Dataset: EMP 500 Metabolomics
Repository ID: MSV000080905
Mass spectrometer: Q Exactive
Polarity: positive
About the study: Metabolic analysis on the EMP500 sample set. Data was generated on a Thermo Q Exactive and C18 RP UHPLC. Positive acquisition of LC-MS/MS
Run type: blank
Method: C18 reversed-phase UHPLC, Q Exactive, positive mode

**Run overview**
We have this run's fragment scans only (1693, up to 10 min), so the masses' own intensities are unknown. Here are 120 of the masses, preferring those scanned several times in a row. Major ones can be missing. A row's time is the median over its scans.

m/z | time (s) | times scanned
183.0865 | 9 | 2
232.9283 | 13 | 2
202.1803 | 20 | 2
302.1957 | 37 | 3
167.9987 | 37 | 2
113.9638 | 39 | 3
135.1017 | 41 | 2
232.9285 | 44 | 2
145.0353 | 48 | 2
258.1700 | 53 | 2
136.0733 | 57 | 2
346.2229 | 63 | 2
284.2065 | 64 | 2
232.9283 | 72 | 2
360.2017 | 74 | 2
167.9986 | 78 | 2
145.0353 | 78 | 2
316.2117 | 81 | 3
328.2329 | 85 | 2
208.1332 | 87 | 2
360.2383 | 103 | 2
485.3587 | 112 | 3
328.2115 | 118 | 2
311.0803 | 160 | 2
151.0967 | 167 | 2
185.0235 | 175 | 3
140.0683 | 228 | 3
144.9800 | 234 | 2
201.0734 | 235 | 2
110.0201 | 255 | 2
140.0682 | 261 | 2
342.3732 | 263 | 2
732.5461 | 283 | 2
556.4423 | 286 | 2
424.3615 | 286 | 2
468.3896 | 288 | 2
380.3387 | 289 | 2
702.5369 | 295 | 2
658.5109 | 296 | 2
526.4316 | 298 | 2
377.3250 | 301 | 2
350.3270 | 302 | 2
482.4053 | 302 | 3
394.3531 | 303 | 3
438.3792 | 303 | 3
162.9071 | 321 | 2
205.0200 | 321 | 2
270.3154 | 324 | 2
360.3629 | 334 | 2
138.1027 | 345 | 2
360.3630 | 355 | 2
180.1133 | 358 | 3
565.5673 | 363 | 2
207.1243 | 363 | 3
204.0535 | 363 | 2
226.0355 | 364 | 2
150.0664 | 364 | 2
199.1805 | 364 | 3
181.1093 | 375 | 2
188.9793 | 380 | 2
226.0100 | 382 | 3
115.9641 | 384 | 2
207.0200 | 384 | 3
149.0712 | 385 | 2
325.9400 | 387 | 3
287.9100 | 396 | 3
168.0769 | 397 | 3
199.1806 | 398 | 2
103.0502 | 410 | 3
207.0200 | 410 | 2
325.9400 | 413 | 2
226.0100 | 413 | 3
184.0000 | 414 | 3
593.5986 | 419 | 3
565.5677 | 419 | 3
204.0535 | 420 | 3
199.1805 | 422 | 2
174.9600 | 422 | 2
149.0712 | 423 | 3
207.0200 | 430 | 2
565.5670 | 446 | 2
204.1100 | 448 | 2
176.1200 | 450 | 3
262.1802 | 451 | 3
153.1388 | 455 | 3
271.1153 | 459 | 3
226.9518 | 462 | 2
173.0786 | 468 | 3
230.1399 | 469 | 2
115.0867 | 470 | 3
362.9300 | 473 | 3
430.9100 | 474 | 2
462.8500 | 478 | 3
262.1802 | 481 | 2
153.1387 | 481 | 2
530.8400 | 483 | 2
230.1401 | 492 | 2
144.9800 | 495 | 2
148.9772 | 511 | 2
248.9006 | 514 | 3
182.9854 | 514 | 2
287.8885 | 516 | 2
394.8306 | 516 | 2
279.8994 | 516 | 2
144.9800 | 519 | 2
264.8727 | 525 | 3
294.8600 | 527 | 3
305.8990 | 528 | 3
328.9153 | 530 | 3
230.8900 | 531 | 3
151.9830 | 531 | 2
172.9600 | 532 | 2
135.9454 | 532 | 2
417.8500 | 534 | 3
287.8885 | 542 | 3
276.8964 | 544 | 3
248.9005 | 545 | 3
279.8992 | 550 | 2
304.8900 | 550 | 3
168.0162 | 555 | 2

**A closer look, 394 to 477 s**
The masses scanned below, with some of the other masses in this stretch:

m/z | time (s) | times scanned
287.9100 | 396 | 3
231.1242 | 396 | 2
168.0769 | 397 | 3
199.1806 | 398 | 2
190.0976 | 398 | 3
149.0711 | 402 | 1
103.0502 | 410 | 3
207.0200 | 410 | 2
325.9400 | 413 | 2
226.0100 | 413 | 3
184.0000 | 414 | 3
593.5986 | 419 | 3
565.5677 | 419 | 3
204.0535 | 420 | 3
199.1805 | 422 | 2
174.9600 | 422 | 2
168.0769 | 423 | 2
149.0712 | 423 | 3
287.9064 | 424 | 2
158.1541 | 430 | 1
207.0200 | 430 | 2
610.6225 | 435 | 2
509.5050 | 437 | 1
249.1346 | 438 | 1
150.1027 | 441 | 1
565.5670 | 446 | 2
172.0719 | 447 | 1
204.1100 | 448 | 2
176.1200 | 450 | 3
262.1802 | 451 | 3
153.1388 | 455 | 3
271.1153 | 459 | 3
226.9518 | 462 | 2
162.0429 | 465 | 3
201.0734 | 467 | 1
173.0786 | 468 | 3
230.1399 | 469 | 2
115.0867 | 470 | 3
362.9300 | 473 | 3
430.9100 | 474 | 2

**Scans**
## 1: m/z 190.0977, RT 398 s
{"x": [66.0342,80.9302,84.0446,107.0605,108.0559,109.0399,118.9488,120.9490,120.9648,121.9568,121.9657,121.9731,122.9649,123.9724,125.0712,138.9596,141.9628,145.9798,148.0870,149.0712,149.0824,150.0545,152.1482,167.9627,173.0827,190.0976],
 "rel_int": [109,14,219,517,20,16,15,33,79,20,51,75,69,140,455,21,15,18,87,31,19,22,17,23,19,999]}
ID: C10H12N3O+; most likely C10H11N3O as [M+H]+. No structure assigned.
Fragment ions: 66.0342: C4H4N+; 84.0446: C4H6NO+; 107.0605: C6H7N2+ (loss of C4H5NO); 125.0712: C6H9N2O+ (loss of C4H3N); 148.0870: C8H10N3+ (loss of C2H2O); 149.0712: C8H9N2O+ (loss of C2H3N); 190.0976: C10H12N3O+ precursor
Ranked candidates for C10H11N3O [M+H]+: 20% Cc1cc(C)n2c(=O)cc(C)nc2n1 (in silico); 80% none of these

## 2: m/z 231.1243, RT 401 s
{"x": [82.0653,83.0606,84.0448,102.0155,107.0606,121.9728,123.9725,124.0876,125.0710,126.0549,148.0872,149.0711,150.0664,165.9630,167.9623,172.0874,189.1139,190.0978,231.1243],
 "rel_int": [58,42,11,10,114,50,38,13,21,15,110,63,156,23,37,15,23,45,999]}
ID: C12H15N4O+; most likely C12H14N4O as [M+H]+. No structure assigned.
Fragment ions: 82.0653: C5H8N+; 83.0606: C4H7N2+; 84.0448: C4H6NO+; 107.0606: C6H7N2+; 124.0876: C6H10N3+; 125.0710: C6H9N2O+; 148.0872: C8H10N3+ (loss of C4H5NO); 149.0711: C8H9N2O+ (loss of C4H6N2); 150.0664: C7H8N3O+ (loss of C5H7N); 172.0874: C10H10N3+ (loss of C2H5NO); 189.1139: C10H13N4+ (loss of C2H2O); 190.0978: C10H12N3O+ (loss of C2H3N); 231.1243: C12H15N4O+ precursor
Ranked candidates for C12H14N4O [M+H]+: 6% Cc1cc(-n2c(C)nc(C)cc2=O)nc(C)n1 (in silico); 4% Cc1cc(N2N=C(C3CC3)CC2=O)nc(C)n1; 90% none of these

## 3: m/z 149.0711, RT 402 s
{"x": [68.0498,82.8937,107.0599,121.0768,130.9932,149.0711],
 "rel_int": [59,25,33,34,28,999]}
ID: C8H9N2O+; most likely C8H8N2O as [M+H]+. No structure assigned.
Fragment ions: 68.0498: C4H6N+ (loss of C4H3NO); 107.0599: C6H7N2+ (loss of C2H2O); 121.0768: C7H9N2+ (loss of CO); 149.0711: C8H9N2O+ precursor

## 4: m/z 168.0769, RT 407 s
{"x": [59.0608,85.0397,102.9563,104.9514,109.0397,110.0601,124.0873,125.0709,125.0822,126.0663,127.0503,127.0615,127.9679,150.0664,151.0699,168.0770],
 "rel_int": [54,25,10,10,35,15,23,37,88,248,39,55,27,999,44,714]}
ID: C7H10N3O2+; most likely C7H9N3O2 as [M+H]+. No structure assigned.
Fragment ions: 59.0608: C2H7N2+; 126.0663: C5H8N3O+ (loss of C2H2O); 150.0664: C7H8N3O+ (loss of H2O); 168.0770: C7H10N3O2+ precursor
Ranked candidates for C7H9N3O2 [M+H]+: 6% N-(6-methoxypyrimidin-4-yl)acetamide, COc1cc(NC(C)=O)ncn1; 4% CC(=O)c1c(N)nc(C)[nH]c1=O (in silico); 3% N-(2-methyl-6-oxo-1H-pyrimidin-4-yl)acetamide, CC(=O)Nc1cc(=O)[nH]c(C)n1 (in silico); 87% none of these

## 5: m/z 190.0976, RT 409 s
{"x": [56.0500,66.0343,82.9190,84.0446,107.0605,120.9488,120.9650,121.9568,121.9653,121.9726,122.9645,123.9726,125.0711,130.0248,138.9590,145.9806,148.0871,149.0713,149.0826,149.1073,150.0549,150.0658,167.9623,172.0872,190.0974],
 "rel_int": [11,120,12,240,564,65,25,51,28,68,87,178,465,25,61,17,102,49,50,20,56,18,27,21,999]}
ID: C10H12N3O+; most likely C10H11N3O as [M+H]+. No structure assigned.
Fragment ions: 66.0343: C4H4N+; 84.0446: C4H6NO+; 107.0605: C6H7N2+ (loss of C4H5NO); 125.0711: C6H9N2O+ (loss of C4H3N); 148.0871: C8H10N3+ (loss of C2H2O); 149.0713: C8H9N2O+ (loss of C2H3N); 190.0974: C10H12N3O+ precursor
Ranked candidates for C10H11N3O [M+H]+: 20% Cc1cc(C)n2c(=O)cc(C)nc2n1 (in silico); 80% none of these

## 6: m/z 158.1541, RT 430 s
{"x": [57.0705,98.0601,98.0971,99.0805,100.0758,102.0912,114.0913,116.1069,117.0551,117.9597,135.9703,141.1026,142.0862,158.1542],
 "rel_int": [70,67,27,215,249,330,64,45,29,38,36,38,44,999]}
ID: C9H20NO+; most likely C9H19NO as [M+H]+. No structure assigned.
Fragment ions: 57.0705: C4H9+; 98.0971: C6H12N+ (loss of C3H8O); 99.0805: C6H11O+ (loss of C3H9N); 100.0758: C5H10NO+ (loss of C4H10); 102.0912: C5H12NO+ (loss of C4H8); 114.0913: C6H12NO+ (loss of C3H8); 116.1069: C6H14NO+ (loss of C3H6); 158.1542: C9H20NO+ precursor
Ranked candidates for C9H19NO [M+H]+: 8% N,N-dibutylformamide, CCCCN(C=O)CCCC; 5% N-heptylacetamide, CCCCCCCNC(C)=O; 5% 3-methyl-N-propylpentanamide, CCCNC(=O)CC(C)CC; 82% none of these

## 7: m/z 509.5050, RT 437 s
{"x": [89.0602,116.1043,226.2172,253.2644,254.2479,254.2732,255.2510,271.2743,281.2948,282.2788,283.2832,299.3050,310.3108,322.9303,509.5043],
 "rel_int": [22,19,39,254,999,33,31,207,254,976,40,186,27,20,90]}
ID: C32H65N2O2+; most likely C32H64N2O2 as [M+H]+. No structure assigned.
Fragment ions: 253.2644: C16H33N2+; 254.2479: C16H32NO+; 271.2743: C16H35N2O+; 281.2948: C18H37N2+; 282.2788: C18H36NO+; 509.5043: C32H65N2O2+ precursor
Ranked candidates for C32H64N2O2 [M+H]+: 50% N-[2-(tetradecanoylamino)ethyl]hexadecanamide, CCCCCCCCCCCCCCCC(=O)NCCNC(=O)CCCCCCCCCCCCC; 50% none of these

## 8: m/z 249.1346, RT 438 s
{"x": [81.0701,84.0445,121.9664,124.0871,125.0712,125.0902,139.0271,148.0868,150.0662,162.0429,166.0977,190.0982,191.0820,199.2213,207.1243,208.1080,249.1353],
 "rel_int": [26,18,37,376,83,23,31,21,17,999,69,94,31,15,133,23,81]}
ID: Ion formula C12H17N4O2+; adduct and structure open. This ion alone may not settle the call.
Fragment ions: 124.0871: C6H10N3+; 125.0712: C6H9N2O+; 162.0429: C8H6N2O2+•; 166.0977: C8H12N3O+ (loss of C4H5NO); 190.0982: C10H12N3O+ (loss of C2H5NO); 207.1243: C10H15N4O+ (loss of C2H2O); 249.1353: C12H17N4O2+ precursor

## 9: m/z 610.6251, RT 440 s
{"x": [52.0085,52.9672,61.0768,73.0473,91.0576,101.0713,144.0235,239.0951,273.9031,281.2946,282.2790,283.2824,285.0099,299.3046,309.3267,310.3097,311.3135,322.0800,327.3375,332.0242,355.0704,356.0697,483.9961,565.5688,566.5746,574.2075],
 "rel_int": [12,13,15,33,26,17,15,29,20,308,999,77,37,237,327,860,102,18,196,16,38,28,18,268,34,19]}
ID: Ion formula C38H80N3O2+; adduct and structure open. This ion alone may not settle the call.
Fragment ions: 281.2946: C18H37N2+; 282.2790: C18H36NO+; 309.3267: C20H41N2+; 327.3375: C20H43N2O+; 565.5688: C36H73N2O2+ (loss of C2H7N)

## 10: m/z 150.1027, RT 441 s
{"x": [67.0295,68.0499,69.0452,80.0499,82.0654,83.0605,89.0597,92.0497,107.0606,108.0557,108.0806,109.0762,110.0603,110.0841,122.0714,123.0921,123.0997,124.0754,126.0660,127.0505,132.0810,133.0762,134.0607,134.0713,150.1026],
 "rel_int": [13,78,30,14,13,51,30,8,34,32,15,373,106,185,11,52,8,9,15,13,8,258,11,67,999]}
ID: Ion formula C8H12N3+; adduct and structure open.
Fragment ions: 68.0499: C4H6N+ (loss of C4H6N2); 69.0452: C3H5N2+ (loss of C5H7N); 83.0605: C4H7N2+ (loss of C4H5N); 107.0606: C6H7N2+ (loss of C2H5N); 108.0557: C5H6N3+ (loss of C3H6); 108.0806: C7H10N+ (loss of CH2N2); 109.0762: C6H9N2+ (loss of C2H3N); 123.0921: C7H11N2+ (loss of HCN); 133.0762: C8H9N2+ (loss of NH3); 134.0713: C7H8N3+ (loss of CH4); 150.1026: C8H12N3+ precursor

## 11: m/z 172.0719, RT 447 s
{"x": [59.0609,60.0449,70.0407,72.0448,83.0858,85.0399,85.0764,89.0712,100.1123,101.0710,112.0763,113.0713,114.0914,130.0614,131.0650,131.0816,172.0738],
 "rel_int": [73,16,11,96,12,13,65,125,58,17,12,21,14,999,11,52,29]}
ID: C6H10N3O3+; most likely C6H9N3O3 as [M+H]+. No structure assigned.
Fragment ions: 59.0609: C2H7N2+; 72.0448: C3H6NO+; 85.0764: C4H9N2+ (loss of C2HNO3); 89.0712: C3H9N2O+ (loss of C3HNO2); 130.0614: C4H8N3O2+ (loss of C2H2O); 172.0738: C6H10N3O3+ precursor
Ranked candidates for C6H9N3O3 [M+H]+: 9% CC(=O)NC1CNC(=O)NC1=O (in silico); 8% N-(4-methyl-2,5-dioxoimidazolidin-4-yl)acetamide, CC(=O)NC1(C)NC(=O)NC1=O; 7% N-[(2,5-dioxoimidazolidin-4-yl)methyl]acetamide, CC(=O)NCC1NC(=O)NC1=O; 5% N-(3-methyl-2,5-dioxoimidazolidin-4-yl)acetamide, CC(=O)NC1C(=O)NC(=O)N1C; 71% none of these

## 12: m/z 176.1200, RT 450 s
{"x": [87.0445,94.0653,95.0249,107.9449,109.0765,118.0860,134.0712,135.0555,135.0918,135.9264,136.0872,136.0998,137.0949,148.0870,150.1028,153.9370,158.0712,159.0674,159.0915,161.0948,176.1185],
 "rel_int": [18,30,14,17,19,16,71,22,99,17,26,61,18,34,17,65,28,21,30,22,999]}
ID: Ion formula C10H14N3+; adduct and structure open.
Fragment ions: 94.0653: C6H8N+ (loss of C4H6N2); 109.0765: C6H9N2+ (loss of C4H5N); 134.0712: C7H8N3+ (loss of C3H6); 135.0918: C8H11N2+ (loss of C2H3N); 136.0872: C7H10N3+ (loss of C3H4); 136.0998: C8H12N2+•; 137.0949: C7H11N3+•; 148.0870: C8H10N3+ (loss of C2H4); 150.1028: C8H12N3+ (loss of C2H2); 159.0915: C10H11N2+ (loss of NH3); 161.0948: C9H11N3+•; 176.1185: C10H14N3+ precursor

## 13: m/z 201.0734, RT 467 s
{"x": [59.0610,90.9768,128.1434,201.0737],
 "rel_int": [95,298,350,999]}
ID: Ion formula probably C7H14NaO5+. A better scan would help confirm this.

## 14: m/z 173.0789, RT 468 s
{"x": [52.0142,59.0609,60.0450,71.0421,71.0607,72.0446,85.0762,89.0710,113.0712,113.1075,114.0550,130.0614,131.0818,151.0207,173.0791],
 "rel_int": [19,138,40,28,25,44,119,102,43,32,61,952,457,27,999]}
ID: By mass alone: 131.0818 C5H11N2O2+, 114.0550 C5H8NO2+. Formula: undetermined. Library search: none.

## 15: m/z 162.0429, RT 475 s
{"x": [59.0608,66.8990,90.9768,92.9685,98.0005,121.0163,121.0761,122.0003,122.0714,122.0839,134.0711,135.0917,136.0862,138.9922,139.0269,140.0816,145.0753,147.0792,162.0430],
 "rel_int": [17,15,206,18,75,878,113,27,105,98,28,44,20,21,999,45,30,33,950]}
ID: Formula: undetermined. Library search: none.

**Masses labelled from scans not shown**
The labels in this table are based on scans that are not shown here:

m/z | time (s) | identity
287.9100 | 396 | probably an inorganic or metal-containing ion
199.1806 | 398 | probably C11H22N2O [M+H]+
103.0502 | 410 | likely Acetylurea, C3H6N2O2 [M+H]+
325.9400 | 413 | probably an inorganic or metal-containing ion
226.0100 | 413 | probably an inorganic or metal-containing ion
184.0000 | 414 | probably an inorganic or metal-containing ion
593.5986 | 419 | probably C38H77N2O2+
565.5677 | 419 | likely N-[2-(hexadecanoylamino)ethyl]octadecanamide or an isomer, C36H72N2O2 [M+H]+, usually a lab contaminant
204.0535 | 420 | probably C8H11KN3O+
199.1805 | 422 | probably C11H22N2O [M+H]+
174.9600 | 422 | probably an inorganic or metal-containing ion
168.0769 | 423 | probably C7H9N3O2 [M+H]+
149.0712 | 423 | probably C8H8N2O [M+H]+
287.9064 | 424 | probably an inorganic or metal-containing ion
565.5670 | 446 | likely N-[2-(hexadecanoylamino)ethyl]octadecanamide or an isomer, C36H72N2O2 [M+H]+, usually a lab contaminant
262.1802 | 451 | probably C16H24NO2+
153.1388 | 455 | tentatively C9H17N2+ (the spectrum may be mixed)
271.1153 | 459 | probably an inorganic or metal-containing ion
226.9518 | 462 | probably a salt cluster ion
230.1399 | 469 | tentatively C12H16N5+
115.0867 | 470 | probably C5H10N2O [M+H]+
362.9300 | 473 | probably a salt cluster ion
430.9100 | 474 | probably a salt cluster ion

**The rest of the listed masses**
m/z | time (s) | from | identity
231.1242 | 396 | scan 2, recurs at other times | probably C12H14N4O [M+H]+ (perhaps background, or a peak's tail)
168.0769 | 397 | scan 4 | probably C7H9N3O2 [M+H]+
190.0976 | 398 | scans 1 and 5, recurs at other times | probably C10H11N3O [M+H]+ (perhaps background, or a peak's tail)
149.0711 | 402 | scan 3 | probably C8H8N2O [M+H]+
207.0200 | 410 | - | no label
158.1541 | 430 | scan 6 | probably C9H19NO [M+H]+
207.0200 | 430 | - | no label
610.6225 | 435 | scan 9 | probably C38H80N3O2+
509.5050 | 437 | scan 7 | probably C32H64N2O2 [M+H]+
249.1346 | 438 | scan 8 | probably C12H17N4O2+
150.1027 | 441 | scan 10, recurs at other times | C8H12N3+ (perhaps background, or a peak's tail)
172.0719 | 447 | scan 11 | probably C6H9N3O3 [M+H]+
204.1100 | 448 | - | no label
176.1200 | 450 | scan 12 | C10H14N3+
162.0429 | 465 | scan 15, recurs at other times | no label (perhaps background, or a peak's tail)
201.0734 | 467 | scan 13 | tentatively C7H14NaO5+
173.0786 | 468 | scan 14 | no label